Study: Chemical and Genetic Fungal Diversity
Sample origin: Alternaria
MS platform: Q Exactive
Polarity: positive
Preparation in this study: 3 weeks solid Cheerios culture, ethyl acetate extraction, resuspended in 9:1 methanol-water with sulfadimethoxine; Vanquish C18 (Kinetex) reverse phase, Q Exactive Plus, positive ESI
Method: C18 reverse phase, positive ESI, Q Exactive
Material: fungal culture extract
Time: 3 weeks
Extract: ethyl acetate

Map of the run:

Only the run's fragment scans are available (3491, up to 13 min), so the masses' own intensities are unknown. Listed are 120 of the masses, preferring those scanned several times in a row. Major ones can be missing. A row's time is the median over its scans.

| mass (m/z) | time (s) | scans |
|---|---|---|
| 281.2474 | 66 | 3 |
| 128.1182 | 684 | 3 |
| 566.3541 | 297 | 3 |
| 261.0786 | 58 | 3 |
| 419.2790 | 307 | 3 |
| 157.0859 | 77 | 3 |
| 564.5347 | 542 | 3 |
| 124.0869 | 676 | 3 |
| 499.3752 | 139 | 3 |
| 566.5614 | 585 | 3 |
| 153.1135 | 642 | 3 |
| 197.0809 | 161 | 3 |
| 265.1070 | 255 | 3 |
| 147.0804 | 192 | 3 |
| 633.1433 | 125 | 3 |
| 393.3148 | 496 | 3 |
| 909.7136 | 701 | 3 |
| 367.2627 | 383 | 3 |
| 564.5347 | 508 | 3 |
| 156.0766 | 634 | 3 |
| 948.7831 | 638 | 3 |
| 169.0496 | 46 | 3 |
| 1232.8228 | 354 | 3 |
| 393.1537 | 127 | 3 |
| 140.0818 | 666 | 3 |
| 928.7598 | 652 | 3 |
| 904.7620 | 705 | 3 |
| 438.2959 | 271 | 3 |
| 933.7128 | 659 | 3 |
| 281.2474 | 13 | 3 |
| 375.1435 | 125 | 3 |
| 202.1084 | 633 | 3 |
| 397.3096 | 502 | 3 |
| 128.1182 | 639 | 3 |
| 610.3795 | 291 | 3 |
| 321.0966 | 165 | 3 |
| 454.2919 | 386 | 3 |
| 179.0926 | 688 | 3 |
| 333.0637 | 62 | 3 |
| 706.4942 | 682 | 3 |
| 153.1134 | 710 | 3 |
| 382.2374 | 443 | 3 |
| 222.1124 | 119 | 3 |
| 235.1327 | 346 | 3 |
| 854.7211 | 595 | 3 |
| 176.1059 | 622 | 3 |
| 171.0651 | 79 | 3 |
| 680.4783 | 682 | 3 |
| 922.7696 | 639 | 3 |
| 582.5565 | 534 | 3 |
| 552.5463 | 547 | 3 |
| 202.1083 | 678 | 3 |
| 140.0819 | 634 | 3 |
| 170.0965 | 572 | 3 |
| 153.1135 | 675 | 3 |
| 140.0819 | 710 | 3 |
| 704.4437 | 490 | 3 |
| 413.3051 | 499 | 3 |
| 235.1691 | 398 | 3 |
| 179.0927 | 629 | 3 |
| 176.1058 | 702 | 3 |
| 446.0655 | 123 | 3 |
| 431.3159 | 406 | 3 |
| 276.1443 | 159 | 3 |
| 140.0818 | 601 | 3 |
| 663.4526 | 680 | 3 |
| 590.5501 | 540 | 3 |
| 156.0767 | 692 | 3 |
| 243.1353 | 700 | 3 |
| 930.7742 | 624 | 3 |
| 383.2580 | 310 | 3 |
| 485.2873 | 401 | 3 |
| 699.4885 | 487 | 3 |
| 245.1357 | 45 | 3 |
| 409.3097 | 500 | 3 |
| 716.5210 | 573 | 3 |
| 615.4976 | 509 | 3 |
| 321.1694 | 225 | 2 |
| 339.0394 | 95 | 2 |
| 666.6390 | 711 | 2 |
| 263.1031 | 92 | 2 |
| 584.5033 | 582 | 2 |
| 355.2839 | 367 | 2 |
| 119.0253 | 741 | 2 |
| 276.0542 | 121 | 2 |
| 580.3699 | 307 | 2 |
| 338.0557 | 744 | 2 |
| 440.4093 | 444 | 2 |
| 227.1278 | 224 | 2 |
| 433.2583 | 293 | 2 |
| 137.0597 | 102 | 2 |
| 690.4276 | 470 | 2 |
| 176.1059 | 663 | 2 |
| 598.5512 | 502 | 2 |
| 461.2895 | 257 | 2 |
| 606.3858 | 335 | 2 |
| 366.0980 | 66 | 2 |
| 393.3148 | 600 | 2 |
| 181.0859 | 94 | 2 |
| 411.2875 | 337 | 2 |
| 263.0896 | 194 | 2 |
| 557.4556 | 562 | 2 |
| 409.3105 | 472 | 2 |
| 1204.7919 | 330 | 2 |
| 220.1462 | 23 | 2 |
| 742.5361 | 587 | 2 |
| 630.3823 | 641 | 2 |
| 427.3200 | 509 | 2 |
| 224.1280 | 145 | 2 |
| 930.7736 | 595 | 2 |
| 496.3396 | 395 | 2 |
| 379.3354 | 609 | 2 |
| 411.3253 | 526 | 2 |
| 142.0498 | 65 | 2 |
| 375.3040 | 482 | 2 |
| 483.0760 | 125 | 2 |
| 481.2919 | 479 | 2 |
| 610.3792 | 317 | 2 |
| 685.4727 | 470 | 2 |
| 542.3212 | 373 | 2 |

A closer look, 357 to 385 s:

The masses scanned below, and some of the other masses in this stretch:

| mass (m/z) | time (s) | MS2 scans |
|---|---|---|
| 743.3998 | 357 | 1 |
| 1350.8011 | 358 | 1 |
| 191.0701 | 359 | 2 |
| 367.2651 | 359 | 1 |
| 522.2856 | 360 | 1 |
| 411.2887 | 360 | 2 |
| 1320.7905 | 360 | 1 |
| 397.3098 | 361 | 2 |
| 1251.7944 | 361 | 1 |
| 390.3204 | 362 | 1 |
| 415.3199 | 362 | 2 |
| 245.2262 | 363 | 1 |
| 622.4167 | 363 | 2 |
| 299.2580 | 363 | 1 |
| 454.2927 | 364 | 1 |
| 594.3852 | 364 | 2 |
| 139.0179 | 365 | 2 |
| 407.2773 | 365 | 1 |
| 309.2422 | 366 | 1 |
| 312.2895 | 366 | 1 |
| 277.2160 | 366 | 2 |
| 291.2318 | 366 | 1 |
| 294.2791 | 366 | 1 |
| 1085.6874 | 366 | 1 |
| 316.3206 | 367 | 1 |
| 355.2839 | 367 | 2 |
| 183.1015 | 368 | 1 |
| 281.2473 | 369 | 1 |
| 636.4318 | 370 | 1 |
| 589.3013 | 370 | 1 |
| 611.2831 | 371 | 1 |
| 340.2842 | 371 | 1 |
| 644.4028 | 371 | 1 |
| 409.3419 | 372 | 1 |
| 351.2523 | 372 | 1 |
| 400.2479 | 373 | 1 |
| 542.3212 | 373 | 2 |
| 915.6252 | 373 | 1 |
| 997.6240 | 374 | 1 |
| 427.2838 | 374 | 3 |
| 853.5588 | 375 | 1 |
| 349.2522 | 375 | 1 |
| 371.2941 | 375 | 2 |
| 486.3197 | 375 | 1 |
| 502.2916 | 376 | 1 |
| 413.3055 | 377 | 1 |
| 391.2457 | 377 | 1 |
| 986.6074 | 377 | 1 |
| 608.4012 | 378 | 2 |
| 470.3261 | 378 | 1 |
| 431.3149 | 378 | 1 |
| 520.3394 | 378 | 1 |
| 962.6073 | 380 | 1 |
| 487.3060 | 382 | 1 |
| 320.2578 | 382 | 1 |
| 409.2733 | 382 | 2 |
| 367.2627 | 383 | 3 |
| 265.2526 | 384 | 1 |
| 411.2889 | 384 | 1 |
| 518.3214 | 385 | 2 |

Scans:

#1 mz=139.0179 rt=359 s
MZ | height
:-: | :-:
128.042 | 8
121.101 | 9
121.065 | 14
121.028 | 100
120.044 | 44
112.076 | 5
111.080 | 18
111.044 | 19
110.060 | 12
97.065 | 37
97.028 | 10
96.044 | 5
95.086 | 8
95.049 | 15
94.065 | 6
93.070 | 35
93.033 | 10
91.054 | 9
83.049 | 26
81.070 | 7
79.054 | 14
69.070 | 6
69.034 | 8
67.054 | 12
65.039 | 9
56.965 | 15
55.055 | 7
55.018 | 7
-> Small ions: 65.039 C5H5+, 55.055 C4H7+.

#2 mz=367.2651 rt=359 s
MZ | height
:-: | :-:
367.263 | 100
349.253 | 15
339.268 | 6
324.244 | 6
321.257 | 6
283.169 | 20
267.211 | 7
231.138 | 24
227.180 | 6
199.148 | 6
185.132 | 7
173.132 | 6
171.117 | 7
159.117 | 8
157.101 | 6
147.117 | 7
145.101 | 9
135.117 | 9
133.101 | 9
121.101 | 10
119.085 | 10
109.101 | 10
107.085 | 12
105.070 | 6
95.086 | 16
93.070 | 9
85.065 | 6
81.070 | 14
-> Small ions: 159.117 C12H15+, 157.101 C12H13+, 147.117 C11H15+, 145.101 C11H13+, 135.117 C10H15+, 133.101 C10H13+, 121.101 C9H13+, 119.085 C9H11+, 109.101 C8H13+, 107.085 C8H11+, 105.070 C8H9+, 95.086 C7H11+, 93.070 C7H9+, 85.065 C5H9O+, 81.070 C6H9+.

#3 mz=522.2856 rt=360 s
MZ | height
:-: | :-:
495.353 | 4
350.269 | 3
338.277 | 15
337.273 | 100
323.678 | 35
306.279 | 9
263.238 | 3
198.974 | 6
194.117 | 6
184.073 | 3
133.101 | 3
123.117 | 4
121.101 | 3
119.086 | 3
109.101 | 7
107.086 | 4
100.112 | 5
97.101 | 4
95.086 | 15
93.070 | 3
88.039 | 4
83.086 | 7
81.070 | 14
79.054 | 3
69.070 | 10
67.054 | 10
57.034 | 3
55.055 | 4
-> Small ions: 109.101 C8H13+, 100.112 C6H14N+, 95.086 C7H11+, 83.086 C6H11+, 81.070 C6H9+, 69.070 C5H9+, 67.054 C5H7+.

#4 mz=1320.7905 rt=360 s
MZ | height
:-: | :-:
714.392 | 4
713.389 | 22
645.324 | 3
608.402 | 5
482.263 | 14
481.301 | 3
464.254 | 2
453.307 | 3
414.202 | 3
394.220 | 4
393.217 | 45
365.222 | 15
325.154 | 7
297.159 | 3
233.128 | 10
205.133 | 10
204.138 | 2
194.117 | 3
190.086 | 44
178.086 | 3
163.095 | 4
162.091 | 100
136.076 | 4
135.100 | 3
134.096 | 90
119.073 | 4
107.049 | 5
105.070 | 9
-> Small ions: 134.096 C9H12N+, 105.070 C8H9+.

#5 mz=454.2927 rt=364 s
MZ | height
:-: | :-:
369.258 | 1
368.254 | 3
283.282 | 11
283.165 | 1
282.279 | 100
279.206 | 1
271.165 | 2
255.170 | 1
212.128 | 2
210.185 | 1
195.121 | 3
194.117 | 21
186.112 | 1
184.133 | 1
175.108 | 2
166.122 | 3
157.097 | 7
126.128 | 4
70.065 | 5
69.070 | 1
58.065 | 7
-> Likely GPNAE 16:0, CCCCCCCCCCCCCCCC(=O)NCCOP(=O)(O)OCC(O)CO or a close isomer (C21H44NO7P, [M+H]+).
Peak assignments: 58.065 C3H8N+; 70.065 C4H8N+; 194.117 C11H16NO2+; 282.279 C18H36NO+

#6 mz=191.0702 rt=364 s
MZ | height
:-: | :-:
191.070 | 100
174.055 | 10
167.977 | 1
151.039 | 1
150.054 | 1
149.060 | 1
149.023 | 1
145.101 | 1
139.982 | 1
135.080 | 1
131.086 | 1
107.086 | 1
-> The ion is C11H11O3+. Possibly formed in the source.

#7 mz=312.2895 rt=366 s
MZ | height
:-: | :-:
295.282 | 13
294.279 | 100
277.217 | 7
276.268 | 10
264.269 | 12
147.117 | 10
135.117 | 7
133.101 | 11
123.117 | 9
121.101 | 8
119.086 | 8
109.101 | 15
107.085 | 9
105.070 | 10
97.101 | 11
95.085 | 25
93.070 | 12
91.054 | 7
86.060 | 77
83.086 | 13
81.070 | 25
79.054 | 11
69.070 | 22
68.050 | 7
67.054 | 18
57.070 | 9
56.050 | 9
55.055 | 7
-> Tentatively the lipid SPB 19:2;O2 (C19H37NO2, [M+H]+).
Peak assignments: 55.055 C4H7+; 56.050 C3H6N+; 57.070 C4H9+; 67.054 C5H7+; 68.050 C4H6N+; 69.070 C5H9+; 79.054 C6H7+; 81.070 C6H9+; 83.086 C6H11+; 86.060 C4H8NO+; 91.054 C7H7+; 93.070 C7H9+; 95.085 C7H11+; 97.101 C7H13+; 105.070 C8H9+; 107.085 C8H11+; 109.101 C8H13+; 119.086 C9H11+; 121.101 C9H13+; 123.117 C9H15+; 133.101 C10H13+; 135.117 C10H15+; 147.117 C11H15+; 264.269 C18H34N+ (loss of CH4O2); 276.268 C19H34N+ (loss of 2 H2O); 294.279 C19H36NO+ (loss of H2O)

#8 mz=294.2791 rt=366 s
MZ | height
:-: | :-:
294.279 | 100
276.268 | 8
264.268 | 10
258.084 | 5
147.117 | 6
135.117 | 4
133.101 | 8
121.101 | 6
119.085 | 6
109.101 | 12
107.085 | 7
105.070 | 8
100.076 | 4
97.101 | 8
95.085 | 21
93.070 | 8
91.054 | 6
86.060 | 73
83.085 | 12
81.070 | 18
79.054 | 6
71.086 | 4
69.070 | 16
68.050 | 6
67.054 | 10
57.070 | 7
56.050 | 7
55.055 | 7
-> Appears at about the same time as scan 7, and the two masses fit one molecule, C19H37NO2, as [M+H]+ there and [M+H-H2O]+ here. That would make the ion C19H36NO+.
Peak assignments: 55.055 C4H7+; 56.050 C3H6N+; 57.070 C4H9+; 67.054 C5H7+; 68.050 C4H6N+; 69.070 C5H9+; 71.086 C5H11+; 79.054 C6H7+; 81.070 C6H9+; 83.085 C6H11+; 86.060 C4H8NO+; 91.054 C7H7+; 93.070 C7H9+; 95.085 C7H11+; 97.101 C7H13+; 100.076 C5H10NO+; 105.070 C8H9+; 107.085 C8H11+; 109.101 C8H13+; 119.085 C9H11+; 121.101 C9H13+; 133.101 C10H13+; 135.117 C10H15+; 147.117 C11H15+; 264.268 C18H34N+ (loss of CH2O); 276.268 C19H34N+ (loss of H2O); 294.279 C19H36NO+ (precursor)

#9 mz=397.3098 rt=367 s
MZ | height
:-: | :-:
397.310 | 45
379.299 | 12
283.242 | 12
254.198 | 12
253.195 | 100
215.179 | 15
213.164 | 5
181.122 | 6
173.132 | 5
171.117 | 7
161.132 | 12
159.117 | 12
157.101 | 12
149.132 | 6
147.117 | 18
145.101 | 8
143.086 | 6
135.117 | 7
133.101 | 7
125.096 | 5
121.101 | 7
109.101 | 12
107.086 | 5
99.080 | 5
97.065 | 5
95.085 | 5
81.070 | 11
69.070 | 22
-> The ion is C27H41O2+.
Peak assignments: 69.070 C5H9+; 81.070 C6H9+; 95.085 C7H11+; 97.065 C6H9O+; 99.080 C6H11O+; 107.086 C8H11+; 109.101 C8H13+; 121.101 C9H13+; 125.096 C8H13O+; 133.101 C10H13+; 135.117 C10H15+; 143.086 C11H11+; 145.101 C11H13+; 147.117 C11H15+; 149.132 C11H17+; 157.101 C12H13+; 159.117 C12H15+; 161.132 C12H17+; 171.117 C13H15+; 173.132 C13H17+; 181.122 C11H17O2+; 213.164 C16H21+; 215.179 C16H23+; 253.195 C19H25+; 283.242 C21H31+; 379.299 C27H39O+ (loss of H2O); 397.310 C27H41O2+ (precursor)

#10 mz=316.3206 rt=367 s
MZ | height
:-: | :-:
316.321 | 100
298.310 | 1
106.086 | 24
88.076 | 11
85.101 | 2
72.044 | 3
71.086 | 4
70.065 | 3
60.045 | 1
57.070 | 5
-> The ion is C19H42NO2+.
Peak assignments: 57.070 C4H9+; 71.086 C5H11+; 85.101 C6H13+; 316.321 C19H42NO2+ (precursor)

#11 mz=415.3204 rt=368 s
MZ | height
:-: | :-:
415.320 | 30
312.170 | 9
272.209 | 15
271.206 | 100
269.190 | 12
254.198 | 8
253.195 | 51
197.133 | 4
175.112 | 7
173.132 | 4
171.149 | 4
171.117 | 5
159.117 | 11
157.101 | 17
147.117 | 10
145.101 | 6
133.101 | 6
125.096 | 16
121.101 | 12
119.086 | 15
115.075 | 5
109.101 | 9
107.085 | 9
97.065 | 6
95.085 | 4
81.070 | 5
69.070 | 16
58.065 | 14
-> Likely diosgenin, CC1CCC2(OC1)OC1CC3C4CC=C5CC(O)CCC5(C)C4CCC3(C)C1C2C or a close isomer (C27H42O3, [M+H]+).
Peak assignments: 69.070 C5H9+; 81.070 C6H9+; 95.085 C7H11+; 97.065 C6H9O+; 107.085 C8H11+; 109.101 C8H13+; 115.075 C6H11O2+; 119.086 C9H11+; 121.101 C9H13+; 125.096 C8H13O+; 133.101 C10H13+; 145.101 C11H13+; 147.117 C11H15+; 157.101 C12H13+; 159.117 C12H15+; 171.117 C13H15+; 173.132 C13H17+; 175.112 C12H15O+; 197.133 C15H17+; 253.195 C19H25+; 269.190 C19H25O+; 271.206 C19H27O+; 415.320 C27H43O3+ (precursor)
Ranked candidates for C27H42O3 [M+H]+: diosgenin, CC1CCC2(OC1)OC1CC3C4CC=C5CC(O)CCC5(C)C4CCC3(C)C1C2C, p=0.23; CC1CCC2(OC1)OC1CC3C4CC(O)C5CC=CCC5(C)C4CCC3(C)C1C2C, p=0.07; Pseudodiosgenin, CC1=C(CCC(C)CO)OC2CC3C4CC=C5CC(O)CCC5(C)C4CCC3(C)C12, p=0.04; other, p=0.66

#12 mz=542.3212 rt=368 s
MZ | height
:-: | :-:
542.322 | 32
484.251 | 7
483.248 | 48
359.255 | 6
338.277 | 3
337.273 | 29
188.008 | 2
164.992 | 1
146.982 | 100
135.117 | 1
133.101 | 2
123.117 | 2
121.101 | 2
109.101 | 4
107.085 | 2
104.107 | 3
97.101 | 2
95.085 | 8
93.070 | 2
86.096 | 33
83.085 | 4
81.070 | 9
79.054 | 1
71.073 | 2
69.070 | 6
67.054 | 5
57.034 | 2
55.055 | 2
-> Likely formula C26H50NO7P ([M+Na]+, ion C26H50NNaO7P+).
Peak assignments: 67.054 C5H7+; 69.070 C5H9+; 81.070 C6H9+; 83.085 C6H11+; 86.096 C5H12N+; 95.085 C7H11+; 146.982 C2H5NaO4P+; 337.273 C21H37O3+; 359.255 C21H36NaO3+; 483.248 C23H41NaO7P+ (loss of C3H9N); 542.322 C26H50NNaO7P+ (precursor)

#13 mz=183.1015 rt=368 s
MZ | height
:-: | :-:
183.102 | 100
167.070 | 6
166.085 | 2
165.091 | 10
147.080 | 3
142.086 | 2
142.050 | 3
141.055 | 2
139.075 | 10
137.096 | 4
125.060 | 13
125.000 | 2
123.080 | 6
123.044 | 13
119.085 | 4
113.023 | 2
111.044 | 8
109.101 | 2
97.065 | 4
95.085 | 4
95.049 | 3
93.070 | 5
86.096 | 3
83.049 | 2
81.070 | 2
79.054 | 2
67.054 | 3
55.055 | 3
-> Losses from the precursor: H2O to 165.091, CH2O2 to 137.096, C2H4O2 to 123.080, CH2O2 + H2O to 119.085. Small ions: 142.086 C7H12NO2+, 141.055 C7H9O3+, 139.075 C8H11O2+, 137.096 C9H13O+, 125.060 C7H9O2+, 123.080 C8H11O+, 123.044 C7H7O2+, 119.085 C9H11+, 113.023 C5H5O3+, 111.044 C6H7O2+, 109.101 C8H13+, 97.065 C6H9O+, 95.085 C7H11+, 95.049 C6H7O+, 93.070 C7H9+, 83.049 C5H7O+, 81.070 C6H9+, 79.054 C6H7+, 67.054 C5H7+, 55.055 C4H7+.

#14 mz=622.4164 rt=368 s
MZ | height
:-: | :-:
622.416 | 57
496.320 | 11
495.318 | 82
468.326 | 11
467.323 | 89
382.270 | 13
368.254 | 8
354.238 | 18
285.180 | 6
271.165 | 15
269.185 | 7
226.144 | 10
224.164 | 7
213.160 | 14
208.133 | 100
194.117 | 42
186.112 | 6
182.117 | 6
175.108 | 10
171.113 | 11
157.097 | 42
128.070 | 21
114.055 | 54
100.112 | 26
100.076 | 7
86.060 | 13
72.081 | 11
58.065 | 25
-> The ion is C32H56N5O7+.
Peak assignments: 58.065 C3H8N+; 72.081 C4H10N+; 86.060 C4H8NO+; 100.076 C5H10NO+; 100.112 C6H14N+; 114.055 C5H8NO2+; 128.070 C6H10NO2+; 157.097 C7H13N2O2+; 171.113 C8H15N2O2+; 175.108 C7H15N2O3+; 182.117 C10H16NO2+; 186.112 C9H16NO3+; 194.117 C11H16NO2+; 208.133 C12H18NO2+; 213.160 C11H21N2O2+; 224.164 C13H22NO2+; 226.144 C12H20NO3+; 269.185 C14H25N2O3+; 271.165 C13H23N2O4+; 285.180 C14H25N2O4+; 354.238 C18H32N3O4+; 368.254 C19H34N3O4+; 382.270 C20H36N3O4+; 467.323 C24H43N4O5+; 495.318 C25H43N4O6+; 622.416 C32H56N5O7+ (precursor)

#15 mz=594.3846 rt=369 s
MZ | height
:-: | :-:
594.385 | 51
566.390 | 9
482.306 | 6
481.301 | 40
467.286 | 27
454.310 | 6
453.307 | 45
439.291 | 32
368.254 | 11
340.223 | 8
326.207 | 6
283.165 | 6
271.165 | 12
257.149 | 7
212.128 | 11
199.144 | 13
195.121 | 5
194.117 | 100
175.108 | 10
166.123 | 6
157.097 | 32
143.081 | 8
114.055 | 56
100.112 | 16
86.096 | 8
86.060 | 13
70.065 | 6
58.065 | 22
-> Likely formula C30H51N5O7 ([M+H]+, ion C30H52N5O7+).
Peak assignments: 58.065 C3H8N+; 70.065 C4H8N+; 86.060 C4H8NO+; 86.096 C5H12N+; 100.112 C6H14N+; 114.055 C5H8NO2+; 143.081 C6H11N2O2+; 157.097 C7H13N2O2+; 166.123 C10H16NO+; 175.108 C7H15N2O3+; 194.117 C11H16NO2+; 199.144 C10H19N2O2+; 212.128 C11H18NO3+; 257.149 C12H21N2O4+; 271.165 C13H23N2O4+; 283.165 C14H23N2O4+; 326.207 C16H28N3O4+; 340.223 C17H30N3O4+; 368.254 C19H34N3O4+; 439.291 C22H39N4O5+; 453.307 C23H41N4O5+; 467.286 C23H39N4O6+; 481.301 C24H41N4O6+; 566.390 C29H52N5O6+ (loss of CO); 594.385 C30H52N5O7+ (precursor)
Ranked candidates for C30H51N5O7 [M+H]+: Destruxin B, CCC(C)C1N=C(O)C2CCCN2C(=O)C(CC(C)C)OC(=O)CCN=C(O)C(C)N(C)C(=O)C(C(C)C)N(C)C1=O, p=0.10; Bursaphelocide-B, CCC(C)C1N=C(O)C2CCCN2C(=O)C(C(C)CC)OC(=O)CCN=C(O)C(C)N(C)C(=O)C(C(C)C)N(C)C1=O, p=0.05; other, p=0.85

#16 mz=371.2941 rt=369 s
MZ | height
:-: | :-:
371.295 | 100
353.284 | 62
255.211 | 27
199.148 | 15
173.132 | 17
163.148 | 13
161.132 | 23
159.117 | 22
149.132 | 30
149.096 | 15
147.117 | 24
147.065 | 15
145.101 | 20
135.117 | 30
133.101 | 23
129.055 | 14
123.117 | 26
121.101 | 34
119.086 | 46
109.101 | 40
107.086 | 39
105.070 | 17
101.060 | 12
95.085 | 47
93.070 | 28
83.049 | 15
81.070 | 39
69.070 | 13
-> The ion is C25H39O2+.
Peak assignments: 69.070 C5H9+; 81.070 C6H9+; 83.049 C5H7O+; 93.070 C7H9+; 95.085 C7H11+; 101.060 C5H9O2+; 105.070 C8H9+; 107.086 C8H11+; 109.101 C8H13+; 119.086 C9H11+; 121.101 C9H13+; 123.117 C9H15+; 133.101 C10H13+; 135.117 C10H15+; 145.101 C11H13+; 147.117 C11H15+; 149.096 C10H13O+; 149.132 C11H17+; 159.117 C12H15+; 161.132 C12H17+; 163.148 C12H19+; 173.132 C13H17+; 199.148 C15H19+; 255.211 C19H27+; 353.284 C25H37O+ (loss of H2O); 371.295 C25H39O2+ (precursor)

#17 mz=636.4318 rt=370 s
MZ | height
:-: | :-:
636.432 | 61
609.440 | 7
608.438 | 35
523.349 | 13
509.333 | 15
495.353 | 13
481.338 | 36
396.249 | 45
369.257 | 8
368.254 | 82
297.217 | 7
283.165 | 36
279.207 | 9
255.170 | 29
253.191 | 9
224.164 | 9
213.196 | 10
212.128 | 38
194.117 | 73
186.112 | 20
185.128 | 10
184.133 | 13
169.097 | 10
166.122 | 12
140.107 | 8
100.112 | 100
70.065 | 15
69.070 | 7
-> Likely formula C33H57N5O7 ([M+H]+, ion C33H58N5O7+). Class: Peptidomimetics.
Peak assignments: 69.070 C5H9+; 70.065 C4H8N+; 100.112 C6H14N+; 140.107 C8H14NO+; 166.122 C10H16NO+; 169.097 C8H13N2O2+; 184.133 C10H18NO2+; 185.128 C9H17N2O2+; 186.112 C9H16NO3+; 194.117 C11H16NO2+; 212.128 C11H18NO3+; 213.196 C12H25N2O+; 224.164 C13H22NO2+; 253.191 C14H25N2O2+; 255.170 C13H23N2O3+; 279.207 C16H27N2O2+; 283.165 C14H23N2O4+; 297.217 C16H29N2O3+; 368.254 C19H34N3O4+; 396.249 C20H34N3O5+; 481.338 C25H45N4O5+; 495.353 C26H47N4O5+; 509.333 C26H45N4O6+; 523.349 C27H47N4O6+; 608.438 C32H58N5O6+ (loss of CO); 636.432 C33H58N5O7+ (precursor)

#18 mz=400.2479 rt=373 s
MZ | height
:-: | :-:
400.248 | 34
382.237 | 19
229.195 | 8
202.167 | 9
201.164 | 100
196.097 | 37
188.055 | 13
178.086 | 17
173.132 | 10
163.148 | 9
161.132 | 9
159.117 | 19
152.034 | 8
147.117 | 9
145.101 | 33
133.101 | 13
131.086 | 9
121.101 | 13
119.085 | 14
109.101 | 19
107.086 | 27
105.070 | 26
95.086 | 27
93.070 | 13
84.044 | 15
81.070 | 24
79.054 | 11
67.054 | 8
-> Tentative: Altersetin (C24H33NO4, [M+H]+), C(=CC=CC)C1C=CC2CC(C)CCC2C1(C)C(O)=C1C(=O)C(C(C)O)N=C1O, or a close isomer. The spectrum does not separate it from CC=CC=CC1C=CC2CC(C)CCC2C1(C)C(=O)c1c(O)[nH]c(C(C)O)c1O.
Peak assignments: 79.054 C6H7+; 81.070 C6H9+; 84.044 C4H6NO+; 93.070 C7H9+; 95.086 C7H11+; 105.070 C8H9+; 107.086 C8H11+; 109.101 C8H13+; 119.085 C9H11+; 121.101 C9H13+; 131.086 C10H11+; 133.101 C10H13+; 145.101 C11H13+; 147.117 C11H15+; 152.034 C7H6NO3+; 159.117 C12H15+; 161.132 C12H17+; 163.148 C12H19+; 173.132 C13H17+; 178.086 C10H12NO2+; 196.097 C10H14NO3+; 201.164 C15H21+; 382.237 C24H32NO3+ (loss of H2O); 400.248 C24H34NO4+ (precursor)

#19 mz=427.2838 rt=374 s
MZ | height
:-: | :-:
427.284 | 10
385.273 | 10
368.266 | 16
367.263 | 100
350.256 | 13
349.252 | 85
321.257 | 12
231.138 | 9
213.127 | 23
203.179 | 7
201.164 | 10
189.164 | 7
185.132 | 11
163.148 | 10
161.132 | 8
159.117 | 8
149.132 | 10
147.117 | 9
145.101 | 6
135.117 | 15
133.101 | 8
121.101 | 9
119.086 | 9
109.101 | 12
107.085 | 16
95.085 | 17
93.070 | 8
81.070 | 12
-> The ion is C27H39O4+.
Peak assignments: 81.070 C6H9+; 93.070 C7H9+; 95.085 C7H11+; 107.085 C8H11+; 109.101 C8H13+; 119.086 C9H11+; 121.101 C9H13+; 133.101 C10H13+; 135.117 C10H15+; 145.101 C11H13+; 147.117 C11H15+; 149.132 C11H17+; 159.117 C12H15+; 161.132 C12H17+; 163.148 C12H19+; 185.132 C14H17+; 189.164 C14H21+; 201.164 C15H21+; 203.179 C15H23+; 213.127 C15H17O+; 231.138 C15H19O2+; 321.257 C24H33+; 349.252 C25H33O+ (loss of C2H6O3); 367.263 C25H35O2+ (loss of C2H4O2); 385.273 C25H37O3+ (loss of C2H2O); 427.284 C27H39O4+ (precursor)

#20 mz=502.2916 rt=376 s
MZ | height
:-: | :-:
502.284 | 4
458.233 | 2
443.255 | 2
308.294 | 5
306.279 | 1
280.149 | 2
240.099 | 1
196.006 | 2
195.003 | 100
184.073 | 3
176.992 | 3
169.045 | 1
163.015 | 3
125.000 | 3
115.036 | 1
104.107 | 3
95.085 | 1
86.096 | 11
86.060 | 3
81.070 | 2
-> Ion formula probably C23H46NNaO7P+. A better scan would help confirm this.
Peak assignments: 86.096 C5H12N+; 195.003 C3H9NaO6P+; 308.294 C20H38NO+; 502.284 C23H46NNaO7P+ (precursor)

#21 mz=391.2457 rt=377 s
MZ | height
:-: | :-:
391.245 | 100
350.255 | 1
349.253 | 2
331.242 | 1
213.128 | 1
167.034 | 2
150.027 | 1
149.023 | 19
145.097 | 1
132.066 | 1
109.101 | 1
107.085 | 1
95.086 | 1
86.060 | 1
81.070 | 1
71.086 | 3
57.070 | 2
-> Ion formula probably C21H36NaO5+. A better scan would help confirm this.
Peak assignments: 57.070 C4H9+; 71.086 C5H11+; 95.086 C7H11+; 149.023 C8H5O3+; 167.034 C8H7O4+; 213.128 C15H17O+; 391.245 C21H36NaO5+ (precursor)

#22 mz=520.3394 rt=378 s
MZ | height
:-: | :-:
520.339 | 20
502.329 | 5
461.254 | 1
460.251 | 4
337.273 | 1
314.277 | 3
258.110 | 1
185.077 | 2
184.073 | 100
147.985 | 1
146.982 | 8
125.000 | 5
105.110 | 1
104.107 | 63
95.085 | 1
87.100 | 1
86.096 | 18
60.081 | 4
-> Elutes with scan 12, and the two masses fit one molecule, C26H50NO7P, as [M+Na]+ there and [M+H]+ here. Tentatively the lipid LPC 18:2 (C26H50NO7P, [M+H]+).
Peak assignments: 60.081 C3H10N+; 86.096 C5H12N+; 104.107 C5H14NO+; 125.000 C2H6O4P+; 184.073 C5H15NO4P+; 502.329 C26H49NO6P+ (loss of H2O); 520.339 C26H51NO7P+ (precursor)

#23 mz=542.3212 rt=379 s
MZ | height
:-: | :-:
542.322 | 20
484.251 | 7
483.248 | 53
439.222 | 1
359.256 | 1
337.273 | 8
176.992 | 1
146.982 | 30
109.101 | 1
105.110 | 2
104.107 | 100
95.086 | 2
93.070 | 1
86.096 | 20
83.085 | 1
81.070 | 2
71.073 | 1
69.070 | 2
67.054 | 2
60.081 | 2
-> Appears at about the same time as scan 22, and the two masses fit one molecule, C26H50NO7P, as [M+H]+ there and [M+Na]+ here. The ion is then C26H50NNaO7P+.
Peak assignments: 86.096 C5H12N+; 104.107 C5H14NO+; 146.982 C2H5NaO4P+; 337.273 C21H37O3+; 483.248 C23H41NaO7P+ (loss of C3H9N); 542.322 C26H50NNaO7P+ (precursor)

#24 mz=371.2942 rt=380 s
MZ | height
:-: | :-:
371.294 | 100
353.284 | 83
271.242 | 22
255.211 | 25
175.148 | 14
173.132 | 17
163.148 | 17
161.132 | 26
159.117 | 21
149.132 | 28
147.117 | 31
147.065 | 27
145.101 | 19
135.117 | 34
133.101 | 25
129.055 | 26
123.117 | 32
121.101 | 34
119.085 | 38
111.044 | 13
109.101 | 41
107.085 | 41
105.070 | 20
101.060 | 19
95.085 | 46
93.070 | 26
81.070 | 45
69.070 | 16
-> The ion is C25H39O2+.
Peak assignments: 69.070 C5H9+; 81.070 C6H9+; 93.070 C7H9+; 95.085 C7H11+; 101.060 C5H9O2+; 105.070 C8H9+; 107.085 C8H11+; 109.101 C8H13+; 111.044 C6H7O2+; 119.085 C9H11+; 121.101 C9H13+; 123.117 C9H15+; 133.101 C10H13+; 135.117 C10H15+; 145.101 C11H13+; 147.117 C11H15+; 149.132 C11H17+; 159.117 C12H15+; 161.132 C12H17+; 163.148 C12H19+; 173.132 C13H17+; 175.148 C13H19+; 255.211 C19H27+; 271.242 C20H31+; 353.284 C25H37O+ (loss of H2O); 371.294 C25H39O2+ (precursor)

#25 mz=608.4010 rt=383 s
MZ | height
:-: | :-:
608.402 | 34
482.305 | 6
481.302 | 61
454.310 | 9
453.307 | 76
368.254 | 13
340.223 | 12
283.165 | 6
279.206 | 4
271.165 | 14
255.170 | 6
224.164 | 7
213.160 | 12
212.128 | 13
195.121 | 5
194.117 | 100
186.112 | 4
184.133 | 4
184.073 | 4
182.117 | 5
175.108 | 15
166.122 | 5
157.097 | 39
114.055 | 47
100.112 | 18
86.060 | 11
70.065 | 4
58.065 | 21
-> Likely formula C31H53N5O7 ([M+H]+, ion C31H54N5O7+).
Peak assignments: 58.065 C3H8N+; 70.065 C4H8N+; 86.060 C4H8NO+; 100.112 C6H14N+; 114.055 C5H8NO2+; 157.097 C7H13N2O2+; 166.122 C10H16NO+; 175.108 C7H15N2O3+; 182.117 C10H16NO2+; 186.112 C9H16NO3+; 194.117 C11H16NO2+; 212.128 C11H18NO3+; 213.160 C11H21N2O2+; 224.164 C13H22NO2+; 255.170 C13H23N2O3+; 271.165 C13H23N2O4+; 279.206 C16H27N2O2+; 283.165 C14H23N2O4+; 340.223 C17H30N3O4+; 368.254 C19H34N3O4+; 453.307 C23H41N4O5+; 481.302 C24H41N4O6+; 608.402 C31H54N5O7+ (precursor)
Ranked candidates for C31H53N5O7 [M+H]+: CCC(C)C1NC(=O)C2CCCN2C(=O)C(C(C)CC)OC(=O)CCNC(=O)C(C)N(C)C(=O)C(C(C)CC)N(C)C1=O, p=0.07; CCC(C)C1N=C(O)C2CCCN2C(=O)C(CC(C)C)OC(=O)CCN=C(O)C(C)N(C)C(=O)C(C(C)CC)N(C)C1=O, p=0.06; other, p=0.87

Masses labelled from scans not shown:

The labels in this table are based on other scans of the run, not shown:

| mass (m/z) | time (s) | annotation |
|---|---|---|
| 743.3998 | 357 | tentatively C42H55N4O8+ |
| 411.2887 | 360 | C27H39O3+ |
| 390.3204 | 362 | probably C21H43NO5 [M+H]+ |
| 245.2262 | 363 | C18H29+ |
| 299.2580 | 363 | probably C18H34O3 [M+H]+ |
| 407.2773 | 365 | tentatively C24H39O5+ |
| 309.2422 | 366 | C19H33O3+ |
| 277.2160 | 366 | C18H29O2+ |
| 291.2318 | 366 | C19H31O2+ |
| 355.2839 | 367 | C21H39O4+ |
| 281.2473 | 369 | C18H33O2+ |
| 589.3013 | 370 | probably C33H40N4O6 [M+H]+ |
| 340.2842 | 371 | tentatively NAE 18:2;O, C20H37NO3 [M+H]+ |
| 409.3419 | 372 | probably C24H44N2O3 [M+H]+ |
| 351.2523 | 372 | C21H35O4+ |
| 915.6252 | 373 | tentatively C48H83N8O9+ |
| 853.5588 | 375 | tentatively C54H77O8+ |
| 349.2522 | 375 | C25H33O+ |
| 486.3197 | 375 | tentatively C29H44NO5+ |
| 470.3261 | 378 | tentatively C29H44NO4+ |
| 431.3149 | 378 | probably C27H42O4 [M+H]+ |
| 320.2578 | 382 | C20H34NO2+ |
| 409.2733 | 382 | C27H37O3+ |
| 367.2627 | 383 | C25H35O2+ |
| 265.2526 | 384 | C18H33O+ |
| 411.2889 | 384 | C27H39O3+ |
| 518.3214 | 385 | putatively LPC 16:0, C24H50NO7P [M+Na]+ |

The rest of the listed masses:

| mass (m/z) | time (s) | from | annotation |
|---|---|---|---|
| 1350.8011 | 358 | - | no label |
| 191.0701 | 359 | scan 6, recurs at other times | probably C11H11O3+ (perhaps background, or a peak's tail) |
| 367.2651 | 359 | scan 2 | no label |
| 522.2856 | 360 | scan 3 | no label |
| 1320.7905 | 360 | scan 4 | no label |
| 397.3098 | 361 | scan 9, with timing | probably [M+H-H2O]+ of the molecule that gives 415.3199 (likely diosgenin or an isomer) |
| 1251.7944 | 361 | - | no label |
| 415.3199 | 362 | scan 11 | likely diosgenin or an isomer, C27H42O3 [M+H]+ |
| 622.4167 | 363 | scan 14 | C32H56N5O7+ |
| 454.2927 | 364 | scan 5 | likely GPNAE 16:0 or an isomer, C21H44NO7P [M+H]+ |
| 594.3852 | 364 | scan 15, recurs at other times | probably C30H51N5O7 [M+H]+ (perhaps background, or a peak's tail) |
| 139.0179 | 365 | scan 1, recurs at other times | no label (perhaps background, or a peak's tail) |
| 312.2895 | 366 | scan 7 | tentatively SPB 19:2;O2, C19H37NO2 [M+H]+ |
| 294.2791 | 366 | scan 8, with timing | probably [M+H-H2O]+ of the molecule that gives 312.2895 (tentatively SPB 19:2;O2) |
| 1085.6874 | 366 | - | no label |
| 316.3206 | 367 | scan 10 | C19H42NO2+ |
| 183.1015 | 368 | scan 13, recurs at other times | no label (perhaps background, or a peak's tail) |
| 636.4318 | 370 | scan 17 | probably C33H57N5O7 [M+H]+ |
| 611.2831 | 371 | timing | probably [M+Na]+ of the molecule that gives 589.3013 (C33H40N4O6) |
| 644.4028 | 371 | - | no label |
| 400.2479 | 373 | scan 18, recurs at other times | tentatively Altersetin or an isomer, C24H33NO4 [M+H]+ (perhaps background, or a peak's tail) |
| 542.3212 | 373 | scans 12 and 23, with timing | probably [M+Na]+ of the molecule that gives 520.3394 (tentatively LPC 18:2) |
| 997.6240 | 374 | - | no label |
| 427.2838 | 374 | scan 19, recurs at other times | C27H39O4+ (perhaps background, or a peak's tail) |
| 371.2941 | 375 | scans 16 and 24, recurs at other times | C25H39O2+ (perhaps background, or a peak's tail) |
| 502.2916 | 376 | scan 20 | tentatively C23H46NNaO7P+ |
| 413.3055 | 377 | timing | probably [M+H-H2O]+ of the molecule that gives 431.3149 (C27H42O4) |
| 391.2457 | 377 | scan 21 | tentatively C21H36NaO5+ |
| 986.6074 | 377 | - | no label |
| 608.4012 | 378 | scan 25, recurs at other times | probably C31H53N5O7 [M+H]+ (perhaps background, or a peak's tail) |
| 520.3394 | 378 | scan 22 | tentatively LPC 18:2, C26H50NO7P [M+H]+ |
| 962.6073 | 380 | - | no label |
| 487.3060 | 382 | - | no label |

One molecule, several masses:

- At 362 s, 2 masses probably come from one molecule, likely diosgenin or an isomer (C27H42O3): 415.3199 [M+H]+ and 397.3098 [M+H-H2O]+.
- At 366 s, 2 masses probably come from one molecule, tentatively SPB 19:2;O2 (C19H37NO2): 312.2895 [M+H]+ and 294.2791 [M+H-H2O]+.
- At 370 s, 2 masses probably come from one molecule, C33H40N4O6: 589.3013 [M+H]+ and 611.2831 [M+Na]+.
- At 378 s, 2 masses probably come from one molecule, C27H42O4: 431.3149 [M+H]+ and 413.3055 [M+H-H2O]+.
- At 378 s, 2 masses probably come from one molecule, tentatively LPC 18:2 (C26H50NO7P): 520.3394 [M+H]+ and 542.3212 [M+Na]+.